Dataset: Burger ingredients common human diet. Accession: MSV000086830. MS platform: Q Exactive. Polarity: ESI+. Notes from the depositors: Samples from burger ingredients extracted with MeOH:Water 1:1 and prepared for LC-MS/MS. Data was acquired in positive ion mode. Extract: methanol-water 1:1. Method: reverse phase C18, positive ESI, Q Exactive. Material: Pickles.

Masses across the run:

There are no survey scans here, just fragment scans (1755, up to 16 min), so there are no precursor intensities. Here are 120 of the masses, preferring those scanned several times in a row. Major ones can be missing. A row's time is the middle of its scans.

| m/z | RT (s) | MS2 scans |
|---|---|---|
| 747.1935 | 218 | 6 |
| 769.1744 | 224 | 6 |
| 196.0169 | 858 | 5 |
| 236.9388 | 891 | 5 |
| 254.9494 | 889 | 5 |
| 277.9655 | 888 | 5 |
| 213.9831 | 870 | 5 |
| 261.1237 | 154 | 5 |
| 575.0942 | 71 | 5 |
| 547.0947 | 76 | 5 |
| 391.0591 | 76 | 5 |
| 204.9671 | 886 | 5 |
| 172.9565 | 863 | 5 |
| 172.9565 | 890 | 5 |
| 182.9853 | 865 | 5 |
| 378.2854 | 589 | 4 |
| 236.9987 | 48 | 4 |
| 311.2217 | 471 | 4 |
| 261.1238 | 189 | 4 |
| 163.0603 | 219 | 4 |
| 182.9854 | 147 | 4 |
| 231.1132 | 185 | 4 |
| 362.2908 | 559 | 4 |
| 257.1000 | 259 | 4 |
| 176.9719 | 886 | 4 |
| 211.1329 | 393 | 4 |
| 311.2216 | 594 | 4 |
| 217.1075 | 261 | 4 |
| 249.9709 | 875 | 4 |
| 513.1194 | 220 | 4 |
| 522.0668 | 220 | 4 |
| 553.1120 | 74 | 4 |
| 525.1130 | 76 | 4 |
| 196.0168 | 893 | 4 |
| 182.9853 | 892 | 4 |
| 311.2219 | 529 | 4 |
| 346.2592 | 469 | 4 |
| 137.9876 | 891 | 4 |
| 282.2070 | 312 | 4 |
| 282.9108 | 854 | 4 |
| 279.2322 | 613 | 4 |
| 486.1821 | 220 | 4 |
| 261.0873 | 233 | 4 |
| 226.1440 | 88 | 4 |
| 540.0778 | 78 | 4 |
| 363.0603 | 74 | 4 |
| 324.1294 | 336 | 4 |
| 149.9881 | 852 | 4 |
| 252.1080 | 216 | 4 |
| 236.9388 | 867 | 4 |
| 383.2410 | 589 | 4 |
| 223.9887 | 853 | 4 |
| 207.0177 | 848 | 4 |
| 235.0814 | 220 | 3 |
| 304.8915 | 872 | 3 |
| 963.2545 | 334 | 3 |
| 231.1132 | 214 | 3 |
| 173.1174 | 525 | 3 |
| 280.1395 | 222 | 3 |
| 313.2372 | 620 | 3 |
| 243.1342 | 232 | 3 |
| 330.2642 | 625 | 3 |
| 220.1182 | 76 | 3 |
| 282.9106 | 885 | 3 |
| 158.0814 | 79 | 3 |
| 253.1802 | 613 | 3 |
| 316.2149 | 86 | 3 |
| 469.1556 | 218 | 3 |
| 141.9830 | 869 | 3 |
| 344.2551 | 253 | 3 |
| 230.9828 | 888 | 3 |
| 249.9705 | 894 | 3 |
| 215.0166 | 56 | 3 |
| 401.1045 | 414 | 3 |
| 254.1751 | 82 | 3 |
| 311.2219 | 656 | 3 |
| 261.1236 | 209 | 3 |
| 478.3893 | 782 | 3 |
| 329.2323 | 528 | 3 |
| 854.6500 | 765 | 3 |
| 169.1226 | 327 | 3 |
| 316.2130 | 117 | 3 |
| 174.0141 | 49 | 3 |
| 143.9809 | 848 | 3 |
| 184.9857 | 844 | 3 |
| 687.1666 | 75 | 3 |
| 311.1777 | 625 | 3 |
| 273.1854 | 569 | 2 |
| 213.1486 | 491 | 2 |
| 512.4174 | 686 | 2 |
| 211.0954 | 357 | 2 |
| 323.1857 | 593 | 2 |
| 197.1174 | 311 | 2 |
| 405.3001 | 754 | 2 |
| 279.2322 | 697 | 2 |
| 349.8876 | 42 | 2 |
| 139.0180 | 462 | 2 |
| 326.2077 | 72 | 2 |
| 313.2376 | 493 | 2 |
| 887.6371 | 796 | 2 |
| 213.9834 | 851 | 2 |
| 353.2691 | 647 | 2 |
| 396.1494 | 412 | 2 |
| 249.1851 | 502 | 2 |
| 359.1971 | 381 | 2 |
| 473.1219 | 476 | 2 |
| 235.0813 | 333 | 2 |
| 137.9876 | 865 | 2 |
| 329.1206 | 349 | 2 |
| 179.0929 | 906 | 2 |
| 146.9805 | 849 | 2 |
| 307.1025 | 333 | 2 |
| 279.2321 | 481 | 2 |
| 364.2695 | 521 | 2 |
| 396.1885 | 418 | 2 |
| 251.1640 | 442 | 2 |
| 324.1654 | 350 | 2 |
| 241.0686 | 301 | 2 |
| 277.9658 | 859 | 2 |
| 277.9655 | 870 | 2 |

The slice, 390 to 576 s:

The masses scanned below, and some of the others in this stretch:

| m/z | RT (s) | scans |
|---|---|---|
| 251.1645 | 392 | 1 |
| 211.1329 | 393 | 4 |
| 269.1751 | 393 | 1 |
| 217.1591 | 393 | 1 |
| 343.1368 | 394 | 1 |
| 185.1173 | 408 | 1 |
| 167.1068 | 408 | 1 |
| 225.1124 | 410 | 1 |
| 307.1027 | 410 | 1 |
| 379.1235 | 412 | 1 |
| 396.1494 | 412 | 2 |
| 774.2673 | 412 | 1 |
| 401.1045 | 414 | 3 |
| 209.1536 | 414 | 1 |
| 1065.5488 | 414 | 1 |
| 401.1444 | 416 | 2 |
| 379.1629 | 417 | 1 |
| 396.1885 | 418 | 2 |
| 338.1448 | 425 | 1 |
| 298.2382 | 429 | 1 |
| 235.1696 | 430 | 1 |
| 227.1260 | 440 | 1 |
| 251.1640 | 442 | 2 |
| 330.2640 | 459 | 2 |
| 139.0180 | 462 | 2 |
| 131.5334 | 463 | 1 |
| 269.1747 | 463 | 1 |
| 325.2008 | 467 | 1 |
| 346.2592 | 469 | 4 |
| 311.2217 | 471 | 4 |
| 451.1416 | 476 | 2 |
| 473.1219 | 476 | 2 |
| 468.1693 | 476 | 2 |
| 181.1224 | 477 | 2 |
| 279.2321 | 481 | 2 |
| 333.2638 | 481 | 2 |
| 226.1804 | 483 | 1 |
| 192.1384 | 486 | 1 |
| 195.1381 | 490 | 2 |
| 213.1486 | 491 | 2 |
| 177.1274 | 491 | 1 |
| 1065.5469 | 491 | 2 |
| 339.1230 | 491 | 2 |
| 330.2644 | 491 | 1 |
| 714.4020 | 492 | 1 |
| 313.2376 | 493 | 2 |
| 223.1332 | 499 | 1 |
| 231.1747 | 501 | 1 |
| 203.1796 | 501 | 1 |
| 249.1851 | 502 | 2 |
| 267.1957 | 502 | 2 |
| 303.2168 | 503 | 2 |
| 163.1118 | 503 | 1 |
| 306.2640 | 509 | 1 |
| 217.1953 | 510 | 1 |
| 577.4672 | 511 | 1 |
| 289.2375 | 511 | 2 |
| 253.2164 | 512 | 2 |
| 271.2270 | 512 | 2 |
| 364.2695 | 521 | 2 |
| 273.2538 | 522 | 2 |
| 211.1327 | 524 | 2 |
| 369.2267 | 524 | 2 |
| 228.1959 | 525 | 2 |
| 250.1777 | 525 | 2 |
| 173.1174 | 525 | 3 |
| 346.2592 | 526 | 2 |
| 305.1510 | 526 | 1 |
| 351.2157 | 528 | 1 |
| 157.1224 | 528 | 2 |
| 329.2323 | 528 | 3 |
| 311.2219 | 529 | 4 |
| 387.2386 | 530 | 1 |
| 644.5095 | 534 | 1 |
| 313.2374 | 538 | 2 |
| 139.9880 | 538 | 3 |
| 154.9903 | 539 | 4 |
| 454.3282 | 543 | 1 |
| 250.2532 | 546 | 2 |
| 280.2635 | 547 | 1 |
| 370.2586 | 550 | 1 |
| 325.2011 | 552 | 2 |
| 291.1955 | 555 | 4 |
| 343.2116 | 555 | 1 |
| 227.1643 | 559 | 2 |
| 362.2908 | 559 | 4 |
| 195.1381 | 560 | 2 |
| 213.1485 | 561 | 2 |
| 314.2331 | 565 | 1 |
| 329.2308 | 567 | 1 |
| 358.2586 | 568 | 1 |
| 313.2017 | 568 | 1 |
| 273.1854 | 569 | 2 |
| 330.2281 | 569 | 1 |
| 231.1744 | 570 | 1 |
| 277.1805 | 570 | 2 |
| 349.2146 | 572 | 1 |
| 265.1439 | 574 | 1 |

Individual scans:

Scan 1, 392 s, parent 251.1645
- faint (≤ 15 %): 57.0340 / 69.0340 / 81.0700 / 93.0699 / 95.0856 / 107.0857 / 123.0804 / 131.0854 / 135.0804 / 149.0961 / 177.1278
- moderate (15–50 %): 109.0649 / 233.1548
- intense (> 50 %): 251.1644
Ion formula C15H23O3+; adduct and structure open. Estimated probability 1.00.
Peak formulas, by exact mass: m/z 57.0340 C3H5O+; m/z 69.0340 C4H5O+; m/z 81.0700 C6H9+; m/z 93.0699 C7H9+; m/z 95.0856 C7H11+; m/z 107.0857 C8H11+; m/z 109.0649 C7H9O+; m/z 123.0804 C8H11O+; m/z 131.0854 C10H11+; m/z 135.0804 C9H11O+; m/z 149.0961 C10H13O+; m/z 177.1278 C12H17O+ loss of C3H6O2; m/z 233.1548 C15H21O2+ loss of H2O; m/z 251.1644 C15H23O3+ precursor

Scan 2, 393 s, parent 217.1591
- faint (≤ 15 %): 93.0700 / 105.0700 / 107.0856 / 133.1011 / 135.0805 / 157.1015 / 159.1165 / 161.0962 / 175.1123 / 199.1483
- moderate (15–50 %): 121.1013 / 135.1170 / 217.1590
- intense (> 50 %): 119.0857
Ion formula C15H21O+; adduct and structure open. Estimated probability 1.00. Class: Prenol lipids.
Peak formulas, by exact mass: m/z 107.0856 C8H11+; m/z 119.0857 C9H11+ loss of C6H10O; m/z 121.1013 C9H13+ loss of C6H8O; m/z 135.0805 C9H11O+ loss of C6H10; m/z 135.1170 C10H15+ loss of C5H6O; m/z 157.1015 C12H13+ loss of C3H8O; m/z 161.0962 C11H13O+ loss of C4H8; m/z 175.1123 C12H15O+ loss of C3H6; m/z 199.1483 C15H19+ loss of H2O; m/z 217.1590 C15H21O+ precursor

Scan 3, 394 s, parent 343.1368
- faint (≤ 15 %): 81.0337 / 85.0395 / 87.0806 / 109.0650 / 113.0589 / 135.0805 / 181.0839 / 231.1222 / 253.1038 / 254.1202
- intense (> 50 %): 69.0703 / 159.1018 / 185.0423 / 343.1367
Likely formula C14H24O8 ([M+Na]+, ion C14H24NaO8+). Estimated probability 0.95.
Peak formulas, by exact mass: m/z 69.0703 C5H9+; m/z 81.0337 C5H5O+; m/z 87.0806 C5H11O+; m/z 109.0650 C7H9O+; m/z 159.1018 C8H15O3+; m/z 181.0839 C8H14NaO3+; m/z 185.0423 C6H10NaO5+; m/z 231.1222 C11H19O5+; m/z 343.1367 C14H24NaO8+ precursor

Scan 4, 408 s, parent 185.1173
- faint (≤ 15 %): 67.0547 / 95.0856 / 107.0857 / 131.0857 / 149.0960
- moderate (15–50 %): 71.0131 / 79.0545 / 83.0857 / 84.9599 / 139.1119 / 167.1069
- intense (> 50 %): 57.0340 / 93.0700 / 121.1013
Ion formula C10H17O3+; adduct and structure open. Estimated probability 1.00.
Peak formulas, by exact mass: m/z 57.0340 C3H5O+; m/z 67.0547 C5H7+; m/z 71.0131 C3H3O2+; m/z 79.0545 C6H7+; m/z 83.0857 C6H11+; m/z 93.0700 C7H9+ loss of C3H8O3; m/z 95.0856 C7H11+ loss of C3H6O3; m/z 107.0857 C8H11+ loss of C2H6O3; m/z 121.1013 C9H13+ loss of CH2O2 + H2O; m/z 131.0857 C10H11+ loss of 3 H2O; m/z 139.1119 C9H15O+ loss of CH2O2; m/z 149.0960 C10H13O+ loss of 2 H2O; m/z 167.1069 C10H15O2+ loss of H2O

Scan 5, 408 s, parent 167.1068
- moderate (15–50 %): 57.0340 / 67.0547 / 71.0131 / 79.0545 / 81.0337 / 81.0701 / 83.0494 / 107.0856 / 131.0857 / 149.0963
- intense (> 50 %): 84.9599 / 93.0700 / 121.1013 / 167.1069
Ion formula C10H15O2+; adduct and structure open. Estimated probability 1.00.
Peak formulas, by exact mass: m/z 57.0340 C3H5O+; m/z 67.0547 C5H7+; m/z 71.0131 C3H3O2+ loss of C7H12; m/z 79.0545 C6H7+ loss of C4H8O2; m/z 81.0337 C5H5O+ loss of C5H10O; m/z 81.0701 C6H9+ loss of C4H6O2; m/z 83.0494 C5H7O+ loss of C5H8O; m/z 93.0700 C7H9+ loss of C3H6O2; m/z 107.0856 C8H11+ loss of C2H4O2; m/z 121.1013 C9H13+ loss of CH2O2; m/z 131.0857 C10H11+ loss of 2 H2O; m/z 149.0963 C10H13O+ loss of H2O; m/z 167.1069 C10H15O2+ precursor

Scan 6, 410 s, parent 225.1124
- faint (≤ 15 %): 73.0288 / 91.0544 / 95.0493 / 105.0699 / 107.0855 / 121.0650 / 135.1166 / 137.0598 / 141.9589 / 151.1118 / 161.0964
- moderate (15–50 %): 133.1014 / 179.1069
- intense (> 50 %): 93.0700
Ion formula C12H17O4+; adduct and structure open. Estimated probability 1.00.
Peak formulas, by exact mass: m/z 73.0288 C3H5O2+; m/z 91.0544 C7H7+; m/z 93.0700 C7H9+; m/z 105.0699 C8H9+; m/z 107.0855 C8H11+; m/z 133.1014 C10H13+ loss of C2H4O4; m/z 135.1166 C10H15+ loss of C2H2O4; m/z 137.0598 C8H9O2+ loss of C4H8O2; m/z 151.1118 C10H15O+ loss of C2H2O3; m/z 161.0964 C11H13O+ loss of CH2O2 + H2O; m/z 179.1069 C11H15O2+ loss of CH2O2

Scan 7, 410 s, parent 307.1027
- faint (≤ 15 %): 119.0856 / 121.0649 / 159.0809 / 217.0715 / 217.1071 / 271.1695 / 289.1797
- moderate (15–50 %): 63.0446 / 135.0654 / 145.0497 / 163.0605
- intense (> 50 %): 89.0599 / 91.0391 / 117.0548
Ion formula C12H19O9+; adduct and structure open. Estimated probability 0.95. Class: Carboxylic acids and derivatives.
Peak formulas, by exact mass: m/z 63.0446 C2H7O2+; m/z 89.0599 C4H9O2+; m/z 91.0391 C3H7O3+; m/z 117.0548 C5H9O3+; m/z 119.0856 C9H11+; m/z 121.0649 C8H9O+; m/z 135.0654 C5H11O4+; m/z 145.0497 C6H9O4+; m/z 159.0809 C11H11O+; m/z 163.0605 C6H11O5+; m/z 217.0715 C9H13O6+ loss of C3H6O3; m/z 217.1071 C10H17O5+ loss of C2H2O4

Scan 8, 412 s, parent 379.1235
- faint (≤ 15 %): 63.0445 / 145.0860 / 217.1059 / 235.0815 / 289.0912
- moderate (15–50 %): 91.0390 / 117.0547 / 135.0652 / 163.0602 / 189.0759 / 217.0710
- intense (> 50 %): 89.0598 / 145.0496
Best ion formula, uncertain: C15H23O11+. Estimated probability 0.67.
Peak formulas, by exact mass: m/z 63.0445 C2H7O2+; m/z 89.0598 C4H9O2+; m/z 91.0390 C3H7O3+; m/z 117.0547 C5H9O3+; m/z 135.0652 C5H11O4+; m/z 145.0496 C6H9O4+; m/z 163.0602 C6H11O5+; m/z 189.0759 C8H13O5+; m/z 217.0710 C9H13O6+; m/z 235.0815 C9H15O7+

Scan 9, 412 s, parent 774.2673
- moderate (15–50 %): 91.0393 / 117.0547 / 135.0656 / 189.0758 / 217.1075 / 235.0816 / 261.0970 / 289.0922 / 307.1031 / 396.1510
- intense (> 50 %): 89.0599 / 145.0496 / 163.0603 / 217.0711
Best ion formula, uncertain: C30H48NO22+. Estimated probability 0.82.
Peak formulas, by exact mass: m/z 89.0599 C4H9O2+; m/z 91.0393 C3H7O3+; m/z 117.0547 C5H9O3+; m/z 135.0656 C5H11O4+; m/z 145.0496 C6H9O4+; m/z 163.0603 C6H11O5+; m/z 189.0758 C8H13O5+; m/z 217.0711 C9H13O6+; m/z 217.1075 C10H17O5+; m/z 235.0816 C9H15O7+; m/z 261.0970 C11H17O7+; m/z 289.0922 C12H17O8+; m/z 307.1031 C12H19O9+; m/z 396.1510 C15H26NO11+

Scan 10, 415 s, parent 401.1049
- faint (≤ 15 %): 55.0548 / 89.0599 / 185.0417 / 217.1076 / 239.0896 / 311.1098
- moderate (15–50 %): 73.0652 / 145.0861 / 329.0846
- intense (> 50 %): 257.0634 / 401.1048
Tentatively CC(O)C(=O)OC(C)C(=O)OC(C)C(=O)OC(C)C(=O)OC(C)C(=O)O (C15H22O11, [M+Na]+). This ion alone may not settle the call. Estimated probability 0.54.
Peak formulas, by exact mass: m/z 73.0652 C4H9O+; m/z 89.0599 C4H9O2+; m/z 145.0861 C7H13O3+; m/z 185.0417 C6H10NaO5+; m/z 217.1076 C10H17O5+; m/z 239.0896 C10H16NaO5+; m/z 257.0634 C9H14NaO7+; m/z 311.1098 C13H20NaO7+ loss of C2H2O4; m/z 329.0846 C12H18NaO9+ loss of C3H4O2; m/z 401.1048 C15H22NaO11+ precursor

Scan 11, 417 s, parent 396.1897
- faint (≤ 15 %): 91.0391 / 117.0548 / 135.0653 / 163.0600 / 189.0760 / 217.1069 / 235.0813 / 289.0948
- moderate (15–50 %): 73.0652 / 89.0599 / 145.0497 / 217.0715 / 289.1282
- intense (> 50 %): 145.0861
Low-mass fragments fit 163.0600 C6H11O5+, 145.0861 C7H13O3+, 145.0497 C6H9O4+, 135.0653 C5H11O4+, 117.0548 C5H9O3+, 91.0391 C3H7O3+, 89.0599 C4H9O2+, 73.0652 C4H9O+. No formula scored well. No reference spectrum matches.

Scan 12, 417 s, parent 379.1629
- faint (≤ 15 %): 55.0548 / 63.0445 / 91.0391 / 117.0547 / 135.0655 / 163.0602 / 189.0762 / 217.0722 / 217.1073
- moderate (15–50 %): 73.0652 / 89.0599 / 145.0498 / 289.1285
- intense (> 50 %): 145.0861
Low-mass fragments fit 163.0602 C6H11O5+, 145.0861 C7H13O3+, 145.0498 C6H9O4+, 135.0655 C5H11O4+, 117.0547 C5H9O3+, 91.0391 C3H7O3+, 89.0599 C4H9O2+, 73.0652 C4H9O+. Candidate ion formulas, none certain: C15H28N2O7P+, score 0.10. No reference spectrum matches.

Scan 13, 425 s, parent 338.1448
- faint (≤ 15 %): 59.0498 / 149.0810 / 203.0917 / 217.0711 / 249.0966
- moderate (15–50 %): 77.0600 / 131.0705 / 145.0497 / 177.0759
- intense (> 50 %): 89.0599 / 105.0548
Likely formula C13H20O9 ([M+NH4]+, ion C13H24NO9+). Estimated probability 0.72.
Structure candidates for C13H20O9 [M+NH4]+, most likely first: COC(C)C(=O)OC(C)C(=O)OC(C)C(=O)OC(C)C(=O)O: 18%; COC(=O)C(C)OC(=O)C(C)OC(=O)C(C)OC(=O)C(C)O (in silico): 13%; none of these: 69%
Peak formulas, by exact mass: m/z 77.0600 C3H9O2+; m/z 89.0599 C4H9O2+; m/z 105.0548 C4H9O3+; m/z 131.0705 C6H11O3+; m/z 145.0497 C6H9O4+; m/z 149.0810 C6H13O4+; m/z 177.0759 C7H13O5+; m/z 203.0917 C9H15O5+; m/z 217.0711 C9H13O6+; m/z 249.0966 C10H17O7+ loss of C3H7NO2

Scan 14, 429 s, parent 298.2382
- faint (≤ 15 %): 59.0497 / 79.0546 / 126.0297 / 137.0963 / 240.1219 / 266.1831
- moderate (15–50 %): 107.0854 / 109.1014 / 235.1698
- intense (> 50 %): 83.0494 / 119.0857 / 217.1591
Ion formula C17H32NO3+; adduct and structure open. Estimated probability 1.00.
Peak formulas, by exact mass: m/z 59.0497 C3H7O+; m/z 79.0546 C6H7+; m/z 83.0494 C5H7O+; m/z 107.0854 C8H11+; m/z 109.1014 C8H13+; m/z 119.0857 C9H11+; m/z 137.0963 C9H13O+; m/z 217.1591 C15H21O+; m/z 235.1698 C15H23O2+

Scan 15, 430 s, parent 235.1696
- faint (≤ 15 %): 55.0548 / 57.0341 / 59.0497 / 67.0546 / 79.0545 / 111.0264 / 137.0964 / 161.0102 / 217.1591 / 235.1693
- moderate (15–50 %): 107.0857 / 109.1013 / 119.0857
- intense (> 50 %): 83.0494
Ion formula C15H23O2+; adduct and structure open. Estimated probability 1.00. Class: Prenol lipids.
Peak formulas, by exact mass: m/z 59.0497 C3H7O+; m/z 67.0546 C5H7+; m/z 79.0545 C6H7+; m/z 83.0494 C5H7O+; m/z 107.0857 C8H11+; m/z 109.1013 C8H13+; m/z 119.0857 C9H11+; m/z 137.0964 C9H13O+ loss of C6H10O; m/z 217.1591 C15H21O+ loss of H2O; m/z 235.1693 C15H23O2+ precursor

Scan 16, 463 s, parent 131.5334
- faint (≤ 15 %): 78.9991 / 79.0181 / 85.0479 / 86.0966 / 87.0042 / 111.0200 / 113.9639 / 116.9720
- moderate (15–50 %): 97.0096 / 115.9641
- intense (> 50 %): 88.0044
No formula scored well. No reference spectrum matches.

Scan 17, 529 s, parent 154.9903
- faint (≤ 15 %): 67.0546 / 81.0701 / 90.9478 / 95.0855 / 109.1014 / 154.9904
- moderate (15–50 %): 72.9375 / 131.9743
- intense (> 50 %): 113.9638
Likely inorganic or metal-containing ion. Estimated probability 0.80.

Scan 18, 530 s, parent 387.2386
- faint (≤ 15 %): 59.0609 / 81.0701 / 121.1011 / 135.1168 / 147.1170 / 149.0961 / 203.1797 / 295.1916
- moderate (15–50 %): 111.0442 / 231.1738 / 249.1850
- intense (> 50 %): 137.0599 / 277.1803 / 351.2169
Likely formula C20H34O7 ([M+H]+, ion C20H35O7+). Estimated probability 0.73.
Structure candidates for C20H34O7 [M+H]+, most likely first: CC1=C(C)C(O)(CCCCCCCCCCC(=O)OCC(O)CO)OC1=O (in silico): 15%; none of these: 85%
Peak formulas, by exact mass: m/z 81.0701 C6H9+; m/z 111.0442 C6H7O2+; m/z 121.1011 C9H13+; m/z 135.1168 C10H15+; m/z 137.0599 C8H9O2+; m/z 147.1170 C11H15+; m/z 149.0961 C10H13O+; m/z 203.1797 C15H23+; m/z 249.1850 C16H25O2+; m/z 277.1803 C17H25O3+; m/z 295.1916 C17H27O4+ loss of C3H8O3; m/z 351.2169 C20H31O5+ loss of 2 H2O

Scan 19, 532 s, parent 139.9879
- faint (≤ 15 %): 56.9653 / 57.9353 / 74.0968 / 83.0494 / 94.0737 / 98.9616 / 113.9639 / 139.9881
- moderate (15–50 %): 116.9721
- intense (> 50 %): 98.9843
Likely inorganic or metal-containing ion. Estimated probability 0.80.

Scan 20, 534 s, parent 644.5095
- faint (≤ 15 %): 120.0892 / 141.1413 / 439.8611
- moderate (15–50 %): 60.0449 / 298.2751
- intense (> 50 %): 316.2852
Best ion formula, uncertain: C36H70NO8+. Estimated probability 0.52.
Peak formulas, by exact mass: m/z 60.0449 C2H6NO+; m/z 298.2751 C18H36NO2+; m/z 316.2852 C18H38NO3+

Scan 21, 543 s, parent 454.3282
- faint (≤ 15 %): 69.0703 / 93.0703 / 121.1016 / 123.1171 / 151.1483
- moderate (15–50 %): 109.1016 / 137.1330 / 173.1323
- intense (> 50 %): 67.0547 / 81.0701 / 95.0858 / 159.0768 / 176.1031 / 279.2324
Best ion formula, uncertain: C24H44N3O5+. Estimated probability 0.55.
Peak formulas, by exact mass: m/z 67.0547 C5H7+; m/z 69.0703 C5H9+; m/z 81.0701 C6H9+; m/z 93.0703 C7H9+; m/z 95.0858 C7H11+; m/z 109.1016 C8H13+; m/z 121.1016 C9H13+; m/z 123.1171 C9H15+; m/z 137.1330 C10H17+; m/z 151.1483 C11H19+; m/z 159.0768 C6H11N2O3+; m/z 173.1323 C13H17+; m/z 176.1031 C6H14N3O3+; m/z 279.2324 C18H31O2+

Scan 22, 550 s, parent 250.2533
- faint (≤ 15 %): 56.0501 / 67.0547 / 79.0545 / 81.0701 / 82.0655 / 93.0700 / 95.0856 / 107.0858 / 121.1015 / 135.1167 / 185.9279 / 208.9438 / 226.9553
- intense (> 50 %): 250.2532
Best ion formula, uncertain: C17H32N+. This spectrum alone may not be enough to confirm it. Estimated probability 0.76.
Peak formulas, by exact mass: m/z 56.0501 C3H6N+; m/z 67.0547 C5H7+; m/z 79.0545 C6H7+; m/z 81.0701 C6H9+; m/z 82.0655 C5H8N+; m/z 93.0700 C7H9+; m/z 95.0856 C7H11+; m/z 107.0858 C8H11+; m/z 121.1015 C9H13+; m/z 135.1167 C10H15+; m/z 250.2532 C17H32N+ precursor

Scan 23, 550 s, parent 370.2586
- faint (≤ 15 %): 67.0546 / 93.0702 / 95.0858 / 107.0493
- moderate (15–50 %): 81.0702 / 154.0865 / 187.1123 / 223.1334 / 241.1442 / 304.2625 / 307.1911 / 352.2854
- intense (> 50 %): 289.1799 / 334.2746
Ion formula C20H36NO5+; adduct and structure open. This scan alone may not settle the call. Estimated probability 0.96.
Peak formulas, by exact mass: m/z 67.0546 C5H7+; m/z 81.0702 C6H9+; m/z 93.0702 C7H9+; m/z 95.0858 C7H11+; m/z 107.0493 C7H7O+; m/z 154.0865 C8H12NO2+; m/z 187.1123 C13H15O+; m/z 223.1334 C13H19O3+; m/z 241.1442 C13H21O4+; m/z 289.1799 C18H25O3+; m/z 307.1911 C18H27O4+

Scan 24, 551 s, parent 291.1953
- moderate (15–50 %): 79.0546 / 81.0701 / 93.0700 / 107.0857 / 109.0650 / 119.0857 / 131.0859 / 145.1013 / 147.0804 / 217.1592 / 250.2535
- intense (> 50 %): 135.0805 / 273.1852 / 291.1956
Ion formula C18H27O3+; adduct and structure open. Estimated probability 1.00.
Peak formulas, by exact mass: m/z 79.0546 C6H7+; m/z 81.0701 C6H9+; m/z 93.0700 C7H9+; m/z 107.0857 C8H11+; m/z 109.0650 C7H9O+; m/z 119.0857 C9H11+; m/z 131.0859 C10H11+; m/z 135.0805 C9H11O+; m/z 145.1013 C11H13+; m/z 147.0804 C10H11O+; m/z 217.1592 C15H21O+ loss of C3H6O2; m/z 273.1852 C18H25O2+ loss of H2O; m/z 291.1956 C18H27O3+ precursor

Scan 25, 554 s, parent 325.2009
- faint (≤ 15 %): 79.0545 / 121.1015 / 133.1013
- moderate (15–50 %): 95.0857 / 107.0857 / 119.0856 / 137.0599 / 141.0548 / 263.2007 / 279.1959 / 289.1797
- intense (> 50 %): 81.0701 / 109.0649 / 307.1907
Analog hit: FA 18:2;O3 | [M+H-2H2O]+ | delta +31.9898 | +O2. That gives C18H29O5+. The link is tentative.
Peak formulas, by exact mass: m/z 79.0545 C6H7+; m/z 81.0701 C6H9+; m/z 95.0857 C7H11+; m/z 107.0857 C8H11+; m/z 109.0649 C7H9O+; m/z 119.0856 C9H11+; m/z 121.1015 C9H13+; m/z 133.1013 C10H13+; m/z 137.0599 C8H9O2+; m/z 141.0548 C7H9O3+; m/z 279.1959 C17H27O3+ loss of CH2O2; m/z 289.1797 C18H25O3+ loss of 2 H2O; m/z 307.1907 C18H27O4+ loss of H2O

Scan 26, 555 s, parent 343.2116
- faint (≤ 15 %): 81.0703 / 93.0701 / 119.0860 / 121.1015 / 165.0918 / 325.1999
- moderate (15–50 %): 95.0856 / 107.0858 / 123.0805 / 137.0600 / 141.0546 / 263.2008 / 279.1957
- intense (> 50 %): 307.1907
Ion formula C18H31O6+; adduct and structure open. Estimated probability 1.00.
Peak formulas, by exact mass: m/z 81.0703 C6H9+; m/z 93.0701 C7H9+; m/z 95.0856 C7H11+; m/z 107.0858 C8H11+; m/z 119.0860 C9H11+; m/z 121.1015 C9H13+; m/z 123.0805 C8H11O+; m/z 137.0600 C8H9O2+; m/z 141.0546 C7H9O3+; m/z 165.0918 C10H13O2+; m/z 263.2008 C17H27O2+ loss of CH4O4; m/z 279.1957 C17H27O3+ loss of CH2O2 + H2O; m/z 307.1907 C18H27O4+ loss of 2 H2O

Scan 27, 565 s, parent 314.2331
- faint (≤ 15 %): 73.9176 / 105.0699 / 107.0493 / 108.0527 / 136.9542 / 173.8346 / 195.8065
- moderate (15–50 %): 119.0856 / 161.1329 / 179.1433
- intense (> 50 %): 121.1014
Likely formula C17H28O4 ([M+NH4]+, ion C17H32NO4+). Estimated probability 0.70.
Peak formulas, by exact mass: m/z 105.0699 C8H9+; m/z 107.0493 C7H7O+; m/z 119.0856 C9H11+; m/z 121.1014 C9H13+; m/z 161.1329 C12H17+; m/z 179.1433 C12H19O+

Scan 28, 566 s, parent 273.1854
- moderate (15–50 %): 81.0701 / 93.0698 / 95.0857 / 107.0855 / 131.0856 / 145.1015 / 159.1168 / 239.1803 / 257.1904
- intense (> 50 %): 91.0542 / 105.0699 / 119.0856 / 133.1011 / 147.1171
Ion formula C18H25O2+; adduct and structure open. Estimated probability 0.99.
Peak formulas, by exact mass: m/z 81.0701 C6H9+; m/z 91.0542 C7H7+; m/z 93.0698 C7H9+; m/z 95.0857 C7H11+; m/z 105.0699 C8H9+; m/z 107.0855 C8H11+; m/z 119.0856 C9H11+; m/z 131.0856 C10H11+; m/z 133.1011 C10H13+; m/z 145.1015 C11H13+; m/z 147.1171 C11H15+; m/z 159.1168 C12H15+

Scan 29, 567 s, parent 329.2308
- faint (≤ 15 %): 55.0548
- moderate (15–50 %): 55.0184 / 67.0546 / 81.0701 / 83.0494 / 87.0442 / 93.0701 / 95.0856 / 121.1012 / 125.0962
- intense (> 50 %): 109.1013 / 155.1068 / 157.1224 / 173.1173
Low-mass fragments fit 173.1173 C9H17O3+, 157.1224 C9H17O2+, 155.1068 C9H15O2+, 125.0962 C8H13O+, 121.1012 C9H13+, 109.1013 C8H13+, 95.0856 C7H11+, 93.0701 C7H9+, 87.0442 C4H7O2+, 83.0494 C5H7O+, 81.0701 C6H9+, 67.0546 C5H7+. No formula scored well. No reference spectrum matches.

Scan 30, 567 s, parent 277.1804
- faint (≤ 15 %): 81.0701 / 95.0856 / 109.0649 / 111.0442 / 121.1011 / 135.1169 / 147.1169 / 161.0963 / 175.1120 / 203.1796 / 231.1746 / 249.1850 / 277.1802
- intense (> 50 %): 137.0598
Ion formula C17H25O3+; adduct and structure open. Estimated probability 1.00.
Peak formulas, by exact mass: m/z 81.0701 C6H9+; m/z 95.0856 C7H11+; m/z 109.0649 C7H9O+; m/z 111.0442 C6H7O2+; m/z 121.1011 C9H13+; m/z 135.1169 C10H15+; m/z 137.0598 C8H9O2+; m/z 147.1169 C11H15+; m/z 161.0963 C11H13O+; m/z 175.1120 C12H15O+; m/z 203.1796 C15H23+ loss of C2H2O3; m/z 231.1746 C16H23O+ loss of CH2O2; m/z 249.1850 C16H25O2+ loss of CO; m/z 277.1802 C17H25O3+ precursor

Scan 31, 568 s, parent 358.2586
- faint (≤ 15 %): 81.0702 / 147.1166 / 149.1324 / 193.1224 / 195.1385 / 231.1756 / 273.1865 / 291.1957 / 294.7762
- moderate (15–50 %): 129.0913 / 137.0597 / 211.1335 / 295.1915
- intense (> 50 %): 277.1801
Likely formula C19H32O5 ([M+NH4]+, ion C19H36NO5+). Estimated probability 0.86.
Peak formulas, by exact mass: m/z 81.0702 C6H9+; m/z 129.0913 C7H13O2+; m/z 137.0597 C8H9O2+; m/z 147.1166 C11H15+; m/z 149.1324 C11H17+; m/z 193.1224 C12H17O2+; m/z 195.1385 C12H19O2+; m/z 211.1335 C12H19O3+; m/z 277.1801 C17H25O3+; m/z 291.1957 C18H27O3+; m/z 295.1915 C17H27O4+

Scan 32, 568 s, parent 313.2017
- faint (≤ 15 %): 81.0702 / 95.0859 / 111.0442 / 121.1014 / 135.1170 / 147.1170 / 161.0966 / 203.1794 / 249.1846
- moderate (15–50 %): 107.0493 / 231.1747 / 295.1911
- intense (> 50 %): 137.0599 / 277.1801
Likely formula C17H28O5 ([M+H]+, ion C17H29O5+). Estimated probability 0.94.
Structure candidates for C17H28O5 [M+H]+, most likely first: 11-(2-hydroxy-3,4-dimethyl-5-oxofuran-2-yl)undecanoic acid, CC1=C(C)C(O)(CCCCCCCCCCC(=O)O)OC1=O: 46%; none of these: 54%
Peak formulas, by exact mass: m/z 81.0702 C6H9+; m/z 95.0859 C7H11+; m/z 107.0493 C7H7O+; m/z 111.0442 C6H7O2+; m/z 121.1014 C9H13+; m/z 135.1170 C10H15+; m/z 137.0599 C8H9O2+; m/z 147.1170 C11H15+; m/z 161.0966 C11H13O+; m/z 203.1794 C15H23+; m/z 231.1747 C16H23O+; m/z 249.1846 C16H25O2+ loss of CH2O2 + H2O; m/z 277.1801 C17H25O3+ loss of 2 H2O; m/z 295.1911 C17H27O4+ loss of H2O

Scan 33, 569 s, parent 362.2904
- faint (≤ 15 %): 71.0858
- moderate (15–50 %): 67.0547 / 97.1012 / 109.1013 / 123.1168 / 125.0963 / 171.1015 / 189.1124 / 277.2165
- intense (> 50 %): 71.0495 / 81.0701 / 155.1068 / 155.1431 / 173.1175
Tentatively the lipid FA 19:1;O3 (C19H36O5, [M+NH4]+). Estimated probability 0.65.
Peak formulas, by exact mass: m/z 67.0547 C5H7+; m/z 71.0495 C4H7O+; m/z 71.0858 C5H11+; m/z 81.0701 C6H9+; m/z 97.1012 C7H13+; m/z 109.1013 C8H13+; m/z 123.1168 C9H15+; m/z 125.0963 C8H13O+; m/z 155.1068 C9H15O2+; m/z 155.1431 C10H19O+; m/z 171.1015 C9H15O3+; m/z 173.1175 C9H17O3+; m/z 189.1124 C9H17O4+; m/z 277.2165 C18H29O2+

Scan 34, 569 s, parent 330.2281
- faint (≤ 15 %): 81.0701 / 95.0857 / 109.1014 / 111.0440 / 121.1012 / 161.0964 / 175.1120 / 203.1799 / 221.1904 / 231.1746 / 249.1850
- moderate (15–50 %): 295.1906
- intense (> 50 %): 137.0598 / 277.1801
Comes out with scan 32, and together they fit one molecule, C17H28O5, as [M+H]+ there and [M+NH4]+ here. That would make the ion C17H32NO5+.
Structure candidates for C17H28O5 [M+NH4]+, most likely first: 11-(2-hydroxy-3,4-dimethyl-5-oxofuran-2-yl)undecanoic acid, CC1=C(C)C(O)(CCCCCCCCCCC(=O)O)OC1=O: 41%; O=C(O)CCCCCCCCCCCCC1=CC(=O)OC1O (in silico): 3%; none of these: 56%
Peak formulas, by exact mass: m/z 111.0440 C6H7O2+; m/z 137.0598 C8H9O2+; m/z 203.1799 C15H23+; m/z 231.1746 C16H23O+; m/z 249.1850 C16H25O2+; m/z 277.1801 C17H25O3+ loss of 2 H2O + NH3; m/z 295.1906 C17H27O4+ loss of H2O + NH3

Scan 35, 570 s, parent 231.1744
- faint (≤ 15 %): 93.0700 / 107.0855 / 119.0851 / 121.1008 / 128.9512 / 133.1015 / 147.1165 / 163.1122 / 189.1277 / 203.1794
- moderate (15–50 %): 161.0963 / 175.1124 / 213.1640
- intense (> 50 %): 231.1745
Ion formula C16H23O+; adduct and structure open. Estimated probability 0.99.
Peak formulas, by exact mass: m/z 93.0700 C7H9+; m/z 107.0855 C8H11+; m/z 119.0851 C9H11+; m/z 121.1008 C9H13+; m/z 133.1015 C10H13+ loss of C6H10O; m/z 147.1165 C11H15+ loss of C5H8O; m/z 161.0963 C11H13O+ loss of C5H10; m/z 163.1122 C11H15O+ loss of C5H8; m/z 175.1124 C12H15O+ loss of C4H8; m/z 189.1277 C13H17O+ loss of C3H6; m/z 203.1794 C15H23+ loss of CO; m/z 213.1640 C16H21+ loss of H2O; m/z 231.1745 C16H23O+ precursor

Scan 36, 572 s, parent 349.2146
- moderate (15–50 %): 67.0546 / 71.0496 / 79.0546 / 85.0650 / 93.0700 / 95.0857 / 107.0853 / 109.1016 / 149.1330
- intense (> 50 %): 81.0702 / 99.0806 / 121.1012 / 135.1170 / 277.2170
Low-mass fragments fit 149.1330 C11H17+, 135.1170 C10H15+, 121.1012 C9H13+, 109.1016 C8H13+, 107.0853 C8H11+, 99.0806 C6H11O+, 95.0857 C7H11+, 93.0700 C7H9+, 85.0650 C5H9O+, 81.0702 C6H9+, 79.0546 C6H7+, 71.0496 C4H7O+, 67.0546 C5H7+. No formula scored well. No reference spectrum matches.

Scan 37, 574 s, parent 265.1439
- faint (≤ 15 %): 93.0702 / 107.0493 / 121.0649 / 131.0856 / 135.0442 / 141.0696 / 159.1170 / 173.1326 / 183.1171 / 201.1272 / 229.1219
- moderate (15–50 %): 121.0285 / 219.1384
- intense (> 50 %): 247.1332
Likely formula C15H20O4 ([M+H]+, ion C15H21O4+). Estimated probability 0.91.
Structure candidates for C15H20O4 [M+H]+, most likely first: O=C(O)CCCCCCCC(=O)C=Cc1ccco1 (in silico): 8%; 14-Hydroxy-Parthenolide, C=C1C(=O)OC2C1CCC(CO)=CCCC1(C)OC21: 5%; none of these: 87%
Peak formulas, by exact mass: m/z 93.0702 C7H9+; m/z 107.0493 C7H7O+; m/z 121.0285 C7H5O2+; m/z 121.0649 C8H9O+; m/z 131.0856 C10H11+; m/z 135.0442 C8H7O2+; m/z 141.0696 C11H9+; m/z 159.1170 C12H15+; m/z 173.1326 C13H17+ loss of C2H4O4; m/z 183.1171 C14H15+; m/z 201.1272 C14H17O+ loss of CH2O2 + H2O; m/z 219.1384 C14H19O2+ loss of CH2O2; m/z 229.1219 C15H17O2+ loss of 2 H2O; m/z 247.1332 C15H19O3+ loss of H2O

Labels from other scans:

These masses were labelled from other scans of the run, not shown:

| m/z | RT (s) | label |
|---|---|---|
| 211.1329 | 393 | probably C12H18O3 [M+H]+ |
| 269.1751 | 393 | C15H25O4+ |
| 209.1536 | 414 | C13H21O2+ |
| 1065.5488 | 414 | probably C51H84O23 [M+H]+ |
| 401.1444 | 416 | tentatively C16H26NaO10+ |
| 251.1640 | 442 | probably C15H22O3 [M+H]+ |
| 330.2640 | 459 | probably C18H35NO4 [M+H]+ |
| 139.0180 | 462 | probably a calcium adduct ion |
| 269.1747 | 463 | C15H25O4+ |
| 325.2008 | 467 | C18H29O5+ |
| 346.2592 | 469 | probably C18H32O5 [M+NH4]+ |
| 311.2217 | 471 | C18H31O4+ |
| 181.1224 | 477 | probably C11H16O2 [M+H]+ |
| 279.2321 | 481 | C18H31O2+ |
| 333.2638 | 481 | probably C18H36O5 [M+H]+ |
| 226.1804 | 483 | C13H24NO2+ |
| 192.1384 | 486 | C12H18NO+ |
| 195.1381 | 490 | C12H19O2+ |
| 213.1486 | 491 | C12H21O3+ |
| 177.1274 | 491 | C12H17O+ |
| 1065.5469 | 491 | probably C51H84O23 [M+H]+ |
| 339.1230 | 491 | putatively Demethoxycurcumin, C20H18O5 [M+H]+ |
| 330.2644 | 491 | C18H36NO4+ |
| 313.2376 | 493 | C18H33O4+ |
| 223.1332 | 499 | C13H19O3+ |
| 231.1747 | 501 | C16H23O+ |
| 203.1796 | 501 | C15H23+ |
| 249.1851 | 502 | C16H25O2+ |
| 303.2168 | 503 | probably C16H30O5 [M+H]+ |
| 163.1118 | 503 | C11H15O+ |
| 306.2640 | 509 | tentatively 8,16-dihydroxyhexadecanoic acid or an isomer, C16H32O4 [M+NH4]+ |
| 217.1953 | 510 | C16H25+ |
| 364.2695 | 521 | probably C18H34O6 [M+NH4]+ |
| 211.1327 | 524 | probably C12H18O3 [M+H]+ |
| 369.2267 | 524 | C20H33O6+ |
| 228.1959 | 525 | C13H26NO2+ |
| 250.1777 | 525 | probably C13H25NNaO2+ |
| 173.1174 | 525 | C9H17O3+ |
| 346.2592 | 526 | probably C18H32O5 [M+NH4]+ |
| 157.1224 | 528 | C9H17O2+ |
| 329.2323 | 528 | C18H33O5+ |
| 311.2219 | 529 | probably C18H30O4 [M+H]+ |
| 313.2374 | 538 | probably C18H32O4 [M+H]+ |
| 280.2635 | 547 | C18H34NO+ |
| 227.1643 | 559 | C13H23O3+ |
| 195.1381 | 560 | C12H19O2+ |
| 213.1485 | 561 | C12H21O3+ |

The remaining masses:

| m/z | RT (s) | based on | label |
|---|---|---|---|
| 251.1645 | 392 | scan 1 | C15H23O3+ |
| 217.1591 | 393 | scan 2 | C15H21O+ |
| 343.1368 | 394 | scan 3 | probably C14H24O8 [M+Na]+ |
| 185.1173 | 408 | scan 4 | C10H17O3+ |
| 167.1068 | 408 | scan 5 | C10H15O2+ |
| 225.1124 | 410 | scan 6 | C12H17O4+ |
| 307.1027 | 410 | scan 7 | C12H19O9+ |
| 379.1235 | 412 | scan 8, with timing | probably [M+H]+ of the molecule that gives 401.1045 (C15H22O11), usually a lab contaminant |
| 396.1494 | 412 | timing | probably [M+NH4]+ of the molecule that gives 401.1045 (C15H22O11), usually a lab contaminant |
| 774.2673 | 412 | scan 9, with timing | probably [2M+NH4]+ of the molecule that gives 401.1045 (C15H22O11), usually a lab contaminant |
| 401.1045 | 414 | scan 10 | tentatively CC(O)C(=O)OC(C)C(=O)OC(C)C(=O)OC(C)C(=O)OC(C)C(=O)O, C15H22O11 [M+Na]+, usually a lab contaminant |
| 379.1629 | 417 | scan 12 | unknown |
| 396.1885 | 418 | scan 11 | unknown |
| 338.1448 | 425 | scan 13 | probably C13H20O9 [M+NH4]+ |
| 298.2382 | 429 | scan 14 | C17H32NO3+ |
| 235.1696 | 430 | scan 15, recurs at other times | C15H23O2+ (perhaps background, or a peak's tail) |
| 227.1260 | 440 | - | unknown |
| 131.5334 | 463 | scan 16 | unknown |
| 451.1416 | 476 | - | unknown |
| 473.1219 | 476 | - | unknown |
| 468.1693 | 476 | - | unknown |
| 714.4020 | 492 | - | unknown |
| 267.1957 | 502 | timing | probably [M+H-2H2O]+ of the molecule that gives 303.2168 (C16H30O5) |
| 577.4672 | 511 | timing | probably [2M+H]+ of the molecule that gives 306.2640 (tentatively 8,16-dihydroxyhexadecanoic acid or an isomer) |
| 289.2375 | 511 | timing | probably [M+H]+ of the molecule that gives 306.2640 (tentatively 8,16-dihydroxyhexadecanoic acid or an isomer) |
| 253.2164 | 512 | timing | probably [M+H-2H2O]+ of the molecule that gives 306.2640 (tentatively 8,16-dihydroxyhexadecanoic acid or an isomer) |
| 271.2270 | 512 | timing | probably [M+H-H2O]+ of the molecule that gives 306.2640 (tentatively 8,16-dihydroxyhexadecanoic acid or an isomer) |
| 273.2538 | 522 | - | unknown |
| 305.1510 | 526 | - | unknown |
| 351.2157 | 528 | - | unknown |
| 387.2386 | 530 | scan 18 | probably C20H34O7 [M+H]+ |
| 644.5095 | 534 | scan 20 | tentatively C36H70NO8+ |
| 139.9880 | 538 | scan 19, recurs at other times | probably an inorganic or metal-containing ion (perhaps background, or a peak's tail) |
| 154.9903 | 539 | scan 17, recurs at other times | probably an inorganic or metal-containing ion (perhaps background, or a peak's tail) |
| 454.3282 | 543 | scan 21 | tentatively C24H44N3O5+ |
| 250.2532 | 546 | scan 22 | tentatively C17H32N+ |
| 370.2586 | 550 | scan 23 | probably C20H36NO5+ |
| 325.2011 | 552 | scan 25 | C18H29O5+ |
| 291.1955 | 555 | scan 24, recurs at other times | C18H27O3+ (perhaps background, or a peak's tail) |
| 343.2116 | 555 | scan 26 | C18H31O6+ |
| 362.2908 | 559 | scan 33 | tentatively FA 19:1;O3, C19H36O5 [M+NH4]+ |
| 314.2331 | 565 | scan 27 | probably C17H28O4 [M+NH4]+ |
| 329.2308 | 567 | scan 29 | unknown |
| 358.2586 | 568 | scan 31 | probably C19H32O5 [M+NH4]+ |
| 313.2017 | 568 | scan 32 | probably C17H28O5 [M+H]+ |
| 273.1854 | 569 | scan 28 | C18H25O2+ |
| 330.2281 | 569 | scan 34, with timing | probably [M+NH4]+ of the molecule that gives 313.2017 (C17H28O5) |
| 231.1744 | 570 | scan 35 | C16H23O+ |
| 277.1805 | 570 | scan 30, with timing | probably [M+H-2H2O]+ of the molecule that gives 313.2017 (C17H28O5) |
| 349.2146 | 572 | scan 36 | unknown |
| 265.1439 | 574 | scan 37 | probably C15H20O4 [M+H]+ |

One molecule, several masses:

- At 414 s, 4 masses probably come from one molecule, tentatively CC(O)C(=O)OC(C)C(=O)OC(C)C(=O)OC(C)C(=O)OC(C)C(=O)O (C15H22O11), usually a lab contaminant: 401.1045 [M+Na]+, 379.1235 [M+H]+, 396.1494 [M+NH4]+ and 774.2673 [2M+NH4]+.
- At 503 s, 2 masses probably come from one molecule, C16H30O5: 303.2168 [M+H]+ and 267.1957 [M+H-2H2O]+.
- At 509 s, 5 masses probably come from one molecule, tentatively 8,16-dihydroxyhexadecanoic acid or an isomer (C16H32O4): 306.2640 [M+NH4]+, 289.2375 [M+H]+, 271.2270 [M+H-H2O]+, 253.2164 [M+H-2H2O]+ and 577.4672 [2M+H]+.
- At 568 s, 3 masses probably come from one molecule, C17H28O5: 313.2017 [M+H]+, 330.2281 [M+NH4]+ and 277.1805 [M+H-2H2O]+.